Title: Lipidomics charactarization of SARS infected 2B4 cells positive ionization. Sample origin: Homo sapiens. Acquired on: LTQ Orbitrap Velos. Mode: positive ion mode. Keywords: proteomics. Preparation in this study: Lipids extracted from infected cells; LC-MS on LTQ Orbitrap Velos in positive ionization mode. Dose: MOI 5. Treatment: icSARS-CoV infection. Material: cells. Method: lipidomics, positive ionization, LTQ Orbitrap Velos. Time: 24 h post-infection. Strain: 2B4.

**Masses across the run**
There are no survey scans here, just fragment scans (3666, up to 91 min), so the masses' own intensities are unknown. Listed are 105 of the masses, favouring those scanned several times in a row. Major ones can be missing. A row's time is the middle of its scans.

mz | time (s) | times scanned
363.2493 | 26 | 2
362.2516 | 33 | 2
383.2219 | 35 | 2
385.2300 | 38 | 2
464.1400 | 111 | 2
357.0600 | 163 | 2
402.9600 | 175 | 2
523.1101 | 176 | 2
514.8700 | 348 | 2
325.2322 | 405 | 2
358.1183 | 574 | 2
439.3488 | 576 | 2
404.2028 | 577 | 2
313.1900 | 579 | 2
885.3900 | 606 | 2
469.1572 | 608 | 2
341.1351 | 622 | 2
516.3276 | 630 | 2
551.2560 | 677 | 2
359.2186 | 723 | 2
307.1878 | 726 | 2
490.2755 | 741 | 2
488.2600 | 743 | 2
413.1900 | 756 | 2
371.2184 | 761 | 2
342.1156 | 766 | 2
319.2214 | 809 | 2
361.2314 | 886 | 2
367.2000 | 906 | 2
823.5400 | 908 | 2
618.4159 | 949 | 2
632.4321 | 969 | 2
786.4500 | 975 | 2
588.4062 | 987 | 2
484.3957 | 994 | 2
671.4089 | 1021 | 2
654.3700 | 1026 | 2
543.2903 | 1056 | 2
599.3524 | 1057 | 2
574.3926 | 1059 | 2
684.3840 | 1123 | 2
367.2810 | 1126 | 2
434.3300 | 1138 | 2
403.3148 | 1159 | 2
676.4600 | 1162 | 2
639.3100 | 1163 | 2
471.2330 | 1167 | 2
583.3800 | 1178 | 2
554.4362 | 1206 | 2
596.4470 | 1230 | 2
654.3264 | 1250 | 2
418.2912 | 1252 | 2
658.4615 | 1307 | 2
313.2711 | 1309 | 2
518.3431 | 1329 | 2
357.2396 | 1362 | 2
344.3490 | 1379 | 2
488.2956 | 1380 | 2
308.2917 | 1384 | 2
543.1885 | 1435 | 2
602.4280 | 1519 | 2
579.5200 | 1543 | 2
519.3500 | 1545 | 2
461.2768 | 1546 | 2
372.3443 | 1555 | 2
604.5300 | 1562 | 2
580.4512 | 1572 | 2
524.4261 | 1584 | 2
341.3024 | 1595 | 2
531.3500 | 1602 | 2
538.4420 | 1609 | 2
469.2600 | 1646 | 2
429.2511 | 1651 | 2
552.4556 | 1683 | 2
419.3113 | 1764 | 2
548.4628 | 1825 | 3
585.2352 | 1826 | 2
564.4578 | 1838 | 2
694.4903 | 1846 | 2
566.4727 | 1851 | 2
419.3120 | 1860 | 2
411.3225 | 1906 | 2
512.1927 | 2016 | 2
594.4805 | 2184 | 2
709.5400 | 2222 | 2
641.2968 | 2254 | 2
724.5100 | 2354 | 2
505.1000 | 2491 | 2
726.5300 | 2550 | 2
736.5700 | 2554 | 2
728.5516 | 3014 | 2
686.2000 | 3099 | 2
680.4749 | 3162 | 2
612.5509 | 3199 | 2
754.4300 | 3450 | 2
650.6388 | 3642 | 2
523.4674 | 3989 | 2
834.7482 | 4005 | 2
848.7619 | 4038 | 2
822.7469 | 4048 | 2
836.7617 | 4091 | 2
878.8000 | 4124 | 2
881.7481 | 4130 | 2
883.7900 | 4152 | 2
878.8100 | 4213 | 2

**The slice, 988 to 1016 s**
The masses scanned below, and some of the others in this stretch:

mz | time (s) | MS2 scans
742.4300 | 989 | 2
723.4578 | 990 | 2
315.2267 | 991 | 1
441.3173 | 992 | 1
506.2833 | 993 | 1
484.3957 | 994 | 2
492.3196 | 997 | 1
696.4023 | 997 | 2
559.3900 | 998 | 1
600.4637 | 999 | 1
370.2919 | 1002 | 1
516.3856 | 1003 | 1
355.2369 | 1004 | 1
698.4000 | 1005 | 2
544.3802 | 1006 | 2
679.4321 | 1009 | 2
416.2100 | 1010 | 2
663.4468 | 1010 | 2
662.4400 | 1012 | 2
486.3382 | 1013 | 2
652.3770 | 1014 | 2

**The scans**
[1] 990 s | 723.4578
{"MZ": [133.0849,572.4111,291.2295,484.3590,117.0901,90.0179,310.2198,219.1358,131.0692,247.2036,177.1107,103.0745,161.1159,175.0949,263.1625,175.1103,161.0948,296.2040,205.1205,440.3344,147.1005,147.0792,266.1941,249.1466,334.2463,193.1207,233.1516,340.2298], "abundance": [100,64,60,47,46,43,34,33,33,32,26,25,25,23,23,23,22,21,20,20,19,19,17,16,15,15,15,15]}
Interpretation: By mass alone: 161.1159 C8H17O3+, 147.1005 C7H15O3+, 133.0849 C6H13O3+, 131.0692 C6H11O3+, 117.0901 C6H13O2+, 103.0745 C5H11O2+. Possible markers: 133.0849 (polyethylene glycol unit). Tentative formulas, best first: C35H67N2O13+, score 0.24. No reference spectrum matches.

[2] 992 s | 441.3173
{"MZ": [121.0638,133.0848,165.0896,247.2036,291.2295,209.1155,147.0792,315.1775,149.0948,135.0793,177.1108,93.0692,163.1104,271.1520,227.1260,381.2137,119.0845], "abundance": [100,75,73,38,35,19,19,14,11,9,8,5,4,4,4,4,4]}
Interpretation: [M+H]+ of C25H44O6; a weak lead is CCCCCCCCCc1ccc(OCCOCCOCCOCCOCCO)cc1 or something close to it. (p = 0.52).
Fragment ions: 93.0692 C7H9+; 121.0638 C8H9O+; 135.0793 C9H11O+; 147.0792 C10H11O+; 149.0948 C10H13O+; 163.1104 C11H15O+; 165.0896 C10H13O2+; 209.1155 C12H17O3+; 247.2036 C17H27O+; 271.1520 C14H23O5+; 291.2295 C19H31O2+; 315.1775 C16H27O6+
Possible structures for C25H44O6 [M+H]+ (probability): CCCCCCCCCc1ccc(OCCOCCOCCOCCOCCO)cc1 11%; CCCCCCC(C)(C)c1ccc(OCCOCCOCCOCCOCCO)cc1 9%; CCC(C)CCC(CC)c1ccc(OCCOCCOCCOCCOCCO)cc1 4%; not listed 76%

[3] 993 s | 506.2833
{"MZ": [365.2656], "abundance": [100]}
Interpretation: Composition C24H45NO8P+; not identified further. (p = 0.98).
Fragment ions: 365.2656 C22H37O4+

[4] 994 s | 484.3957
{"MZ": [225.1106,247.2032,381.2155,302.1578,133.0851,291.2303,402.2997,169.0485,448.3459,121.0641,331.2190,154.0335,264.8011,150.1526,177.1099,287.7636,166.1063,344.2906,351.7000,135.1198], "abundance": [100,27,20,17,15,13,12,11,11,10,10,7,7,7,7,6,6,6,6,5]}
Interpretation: Best ion formula, uncertain: C28H54NO5+. (p = 0.58).
Fragment ions: 121.0641 C8H9O+; 166.1063 C6H16NO4+; 169.0485 C8H9O4+; 225.1106 C12H17O4+; 247.2032 C17H27O+
Possible structures for C28H50O5 [M+NH4]+ (probability): CCCCCCCCCc1ccc(OCCOCCOCCOCCOCC(C)CC)cc1 10%; CCCCCCCCCc1ccc(OCCOCCOCCOCCOCCCCC)cc1 8%; not listed 82%

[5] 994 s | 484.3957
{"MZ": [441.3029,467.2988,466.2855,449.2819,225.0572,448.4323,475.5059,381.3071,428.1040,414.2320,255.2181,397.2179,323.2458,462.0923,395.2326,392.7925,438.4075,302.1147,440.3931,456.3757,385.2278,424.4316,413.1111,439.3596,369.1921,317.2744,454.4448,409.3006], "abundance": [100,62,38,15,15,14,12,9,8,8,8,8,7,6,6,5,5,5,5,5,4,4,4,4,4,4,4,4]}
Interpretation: Best ion formula, uncertain: C28H54NO5+. This scan alone may not settle the call. Some main peaks are unassigned, so the spectrum may be mixed.

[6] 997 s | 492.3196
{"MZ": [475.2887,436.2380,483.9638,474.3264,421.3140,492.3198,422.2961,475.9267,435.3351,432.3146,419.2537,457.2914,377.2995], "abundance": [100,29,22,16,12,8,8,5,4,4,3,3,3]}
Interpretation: Best ion formula, uncertain: C28H47NO4P+. Another ion of the same compound would help confirm this.

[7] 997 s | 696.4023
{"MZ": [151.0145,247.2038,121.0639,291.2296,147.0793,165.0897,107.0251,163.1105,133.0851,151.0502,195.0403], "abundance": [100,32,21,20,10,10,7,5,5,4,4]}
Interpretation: By mass alone: 121.0639 C8H9O+. Tentative formulas, best first: C33H63NO12P+, score 0.36. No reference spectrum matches.

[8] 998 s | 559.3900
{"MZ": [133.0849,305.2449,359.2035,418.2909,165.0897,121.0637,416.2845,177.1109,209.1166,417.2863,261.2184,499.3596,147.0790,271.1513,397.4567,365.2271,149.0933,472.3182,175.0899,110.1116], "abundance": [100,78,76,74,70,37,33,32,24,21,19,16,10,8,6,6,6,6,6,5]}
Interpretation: By mass alone: 133.0849 C6H13O3+, 121.0637 C8H9O+. Possible markers: 133.0849 (polyethylene glycol unit). Formula: undetermined. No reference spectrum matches.

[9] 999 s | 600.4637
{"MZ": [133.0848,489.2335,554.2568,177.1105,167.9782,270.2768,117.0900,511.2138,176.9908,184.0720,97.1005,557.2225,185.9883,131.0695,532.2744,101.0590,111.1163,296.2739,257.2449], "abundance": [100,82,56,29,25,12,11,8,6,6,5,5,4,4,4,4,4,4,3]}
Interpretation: Likely Polidocanol, CCCCCCCCCCCCOCCOCCOCCOCCOCCOCCOCCOCCOCCO or a close isomer (C30H62O10, [M+NH4]+).

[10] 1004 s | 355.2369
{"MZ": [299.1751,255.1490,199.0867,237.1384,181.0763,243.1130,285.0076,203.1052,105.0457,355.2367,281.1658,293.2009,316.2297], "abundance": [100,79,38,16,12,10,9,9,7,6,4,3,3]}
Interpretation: Likely calcium adduct ion: CaC18H37NO3+. (p = 0.71)

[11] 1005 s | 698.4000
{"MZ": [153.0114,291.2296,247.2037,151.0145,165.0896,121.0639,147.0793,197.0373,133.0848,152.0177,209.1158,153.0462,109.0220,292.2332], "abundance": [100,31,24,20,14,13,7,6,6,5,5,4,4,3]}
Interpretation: By mass alone: 133.0848 C6H13O3+, 121.0639 C8H9O+. Formula: undetermined. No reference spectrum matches.

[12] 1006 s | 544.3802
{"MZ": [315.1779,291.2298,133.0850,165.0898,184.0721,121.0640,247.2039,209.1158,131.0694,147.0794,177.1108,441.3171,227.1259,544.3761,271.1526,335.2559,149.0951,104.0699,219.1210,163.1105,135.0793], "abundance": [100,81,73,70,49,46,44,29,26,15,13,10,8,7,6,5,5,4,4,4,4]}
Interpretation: Tentative formulas, best first: C29H54NO8+, score 0.78. Assuming C29H54NO8+: assigned product ions: 441.3171 C25H45O6+, 335.2559 C21H35O3+, 315.1779 C16H27O6+, 291.2298 C19H31O2+, 271.1526 C14H23O5+, 247.2039 C17H27O+, 227.1259 C12H19O4+, 219.1210 C10H19O5+, 209.1158 C12H17O3+, 165.0898 C10H13O2+, 163.1105 C11H15O+, 149.0951 C10H13O+, 147.0794 C10H11O+, 131.0694 C6H11O3+, 121.0640 C8H9O+. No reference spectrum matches.

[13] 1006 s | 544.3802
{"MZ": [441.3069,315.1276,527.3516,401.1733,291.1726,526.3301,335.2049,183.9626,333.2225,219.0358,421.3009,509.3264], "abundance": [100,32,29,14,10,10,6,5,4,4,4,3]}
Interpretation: Best ion formula, uncertain: C29H54NO8+. This scan alone may not settle the call. (p = 0.69).
Fragment ions: 291.1726 C21H23O+; 315.1276 C14H21NO7+•; 335.2049 C16H31O7+; 441.3069 C24H43NO6+•; 527.3516 C29H51O8+ (NH3 lost)

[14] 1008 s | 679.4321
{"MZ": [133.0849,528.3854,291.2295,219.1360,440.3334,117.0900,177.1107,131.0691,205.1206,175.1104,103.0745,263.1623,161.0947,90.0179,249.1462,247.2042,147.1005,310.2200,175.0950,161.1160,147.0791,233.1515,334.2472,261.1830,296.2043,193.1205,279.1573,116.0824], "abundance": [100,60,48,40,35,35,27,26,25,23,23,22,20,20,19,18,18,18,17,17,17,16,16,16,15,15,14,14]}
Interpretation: By mass alone: 161.1160 C8H17O3+, 147.1005 C7H15O3+, 133.0849 C6H13O3+, 131.0691 C6H11O3+, 117.0900 C6H13O2+, 103.0745 C5H11O2+. Possible markers: 133.0849 (polyethylene glycol unit). Tentative formulas, best first: C33H63N2O12+, score 0.16. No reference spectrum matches.

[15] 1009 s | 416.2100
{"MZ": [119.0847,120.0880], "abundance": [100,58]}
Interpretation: Composition C24H31O6+; not identified further. The selected precursor is its M+1 isotope peak. (p = 0.90)

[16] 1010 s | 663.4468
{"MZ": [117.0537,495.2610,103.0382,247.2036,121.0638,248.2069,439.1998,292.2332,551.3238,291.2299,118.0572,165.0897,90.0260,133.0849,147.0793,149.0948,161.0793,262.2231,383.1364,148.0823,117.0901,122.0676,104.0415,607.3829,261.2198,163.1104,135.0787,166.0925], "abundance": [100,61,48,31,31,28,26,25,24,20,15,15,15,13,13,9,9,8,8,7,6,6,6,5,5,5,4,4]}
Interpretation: Best ion formula, uncertain: C42H64O4P+. This scan alone may not settle the call.

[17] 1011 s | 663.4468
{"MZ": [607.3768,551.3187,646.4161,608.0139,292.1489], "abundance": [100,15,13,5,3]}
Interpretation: Best ion formula, uncertain: C42H64O4P+. This scan alone may not settle the call. Some main peaks are unassigned, so the spectrum may be mixed.

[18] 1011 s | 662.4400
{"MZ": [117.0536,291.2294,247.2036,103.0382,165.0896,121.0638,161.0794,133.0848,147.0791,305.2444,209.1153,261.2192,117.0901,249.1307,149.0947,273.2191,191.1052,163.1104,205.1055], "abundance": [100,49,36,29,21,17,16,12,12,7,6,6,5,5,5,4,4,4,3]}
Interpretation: [M+NH4]+ of C34H60O11; a weak lead is CCCCCCCCCc1ccc(OCCOCCOCCOCCOCCOCCOCCOCCOCC(=O)OC)cc1 or something close to it. (p = 0.52). Class: Phenol ethers.
Fragment ions: 103.0382 C4H7O3+; 117.0536 C5H9O3+; 117.0901 C6H13O2+; 121.0638 C8H9O+; 133.0848 C6H13O3+; 147.0791 C10H11O+; 149.0947 C10H13O+; 161.0794 C7H13O4+; 165.0896 C10H13O2+; 209.1153 C12H17O3+; 247.2036 C17H27O+; 249.1307 C11H21O6+; 261.2192 C18H29O+; 273.2191 C19H29O+; 291.2294 C19H31O2+; 305.2444 C20H33O2+
Possible structures for C34H60O11 [M+NH4]+ (probability): CCCCCCCCCc1ccc(OCCOCCOCCOCCOCCOCCOCCOCCOCC(=O)OC)cc1 41%; CCCCCCCCCc1ccc(OCCOCCOCCOCCOCCOCCOCCOCCOCCC(=O)O)cc1 17%; not listed 42%

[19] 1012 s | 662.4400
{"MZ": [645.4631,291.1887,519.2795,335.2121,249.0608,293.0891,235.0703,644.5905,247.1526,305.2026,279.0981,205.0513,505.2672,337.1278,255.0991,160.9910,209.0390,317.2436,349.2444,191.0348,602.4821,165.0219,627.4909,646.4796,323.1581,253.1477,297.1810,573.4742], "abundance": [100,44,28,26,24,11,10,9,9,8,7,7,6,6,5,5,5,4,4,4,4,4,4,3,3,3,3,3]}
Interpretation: Composition C34H64NO11+; not identified further. This scan alone may not settle the call. Some main peaks are unassigned, so the spectrum may be mixed.

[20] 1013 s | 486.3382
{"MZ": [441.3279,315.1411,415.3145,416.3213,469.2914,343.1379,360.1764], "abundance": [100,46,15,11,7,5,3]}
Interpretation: Best ion formula, uncertain: C26H48NO7+. This scan alone may not settle the call. Some main peaks are unassigned, so the spectrum may be mixed.

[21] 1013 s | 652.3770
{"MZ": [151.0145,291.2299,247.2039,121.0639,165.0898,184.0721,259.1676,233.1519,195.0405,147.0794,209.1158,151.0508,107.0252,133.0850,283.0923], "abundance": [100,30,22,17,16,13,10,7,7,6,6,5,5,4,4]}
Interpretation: Tentative formulas, best first: C31H59NO11P+, score 0.66; C36H55NNaO8+, score 0.09. Assuming C31H59NO11P+: fragments: 291.2299 C19H31O2+, 259.1676 C17H23O2+, 247.2039 C17H27O+, 233.1519 C15H21O2+, 209.1158 C12H17O3+, 195.0405 C6H12O5P+, 184.0721 C5H15NO4P+, 165.0898 C10H13O2+, 151.0508 C5H12O3P+, 151.0145 C4H8O4P+, 147.0794 C10H11O+, 133.0850 C6H13O3+, 121.0639 C8H9O+. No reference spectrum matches.

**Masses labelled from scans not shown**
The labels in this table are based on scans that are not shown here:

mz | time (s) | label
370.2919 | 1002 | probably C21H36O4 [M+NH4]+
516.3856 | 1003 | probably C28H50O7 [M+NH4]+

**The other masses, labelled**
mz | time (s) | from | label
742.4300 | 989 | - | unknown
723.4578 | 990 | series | likely a PEG-type polymer or detergent, one of a series 44.026 Da apart in neutral mass
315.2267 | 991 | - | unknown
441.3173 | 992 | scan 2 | tentatively CCCCCCCCCc1ccc(OCCOCCOCCOCCOCCO)cc1 or an isomer, C25H44O6 [M+H]+, usually a lab contaminant
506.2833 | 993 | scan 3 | C24H45NO8P+
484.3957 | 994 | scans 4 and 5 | tentatively C28H54NO5+
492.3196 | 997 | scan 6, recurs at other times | tentatively C28H47NO4P+ (perhaps background, or a peak's tail)
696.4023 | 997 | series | likely a PEG-type polymer or detergent, one of a series 44.026 Da apart in neutral mass
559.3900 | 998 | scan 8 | unknown
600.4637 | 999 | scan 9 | likely Polidocanol or an isomer, C30H62O10 [M+NH4]+, usually a lab contaminant
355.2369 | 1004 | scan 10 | probably a calcium adduct ion
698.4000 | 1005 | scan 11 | unknown
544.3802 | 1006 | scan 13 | tentatively C29H54NO8+, in a PEG-type series, so probably a contaminant
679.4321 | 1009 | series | likely a PEG-type polymer or detergent, one of a series 44.026 Da apart in neutral mass
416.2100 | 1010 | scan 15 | perhaps an isotope peak of C24H31O6+
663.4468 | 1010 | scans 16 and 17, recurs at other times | tentatively C42H64O4P+ (perhaps background, or a peak's tail)
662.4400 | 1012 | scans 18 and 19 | tentatively CCCCCCCCCc1ccc(OCCOCCOCCOCCOCCOCCOCCOCCOCC(=O)OC)cc1 or an isomer, C34H60O11 [M+NH4]+, usually a lab contaminant
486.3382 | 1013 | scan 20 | tentatively C26H48NO7+ (the spectrum may be mixed)
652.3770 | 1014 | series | likely a PEG-type polymer or detergent, one of a series 44.026 Da apart in neutral mass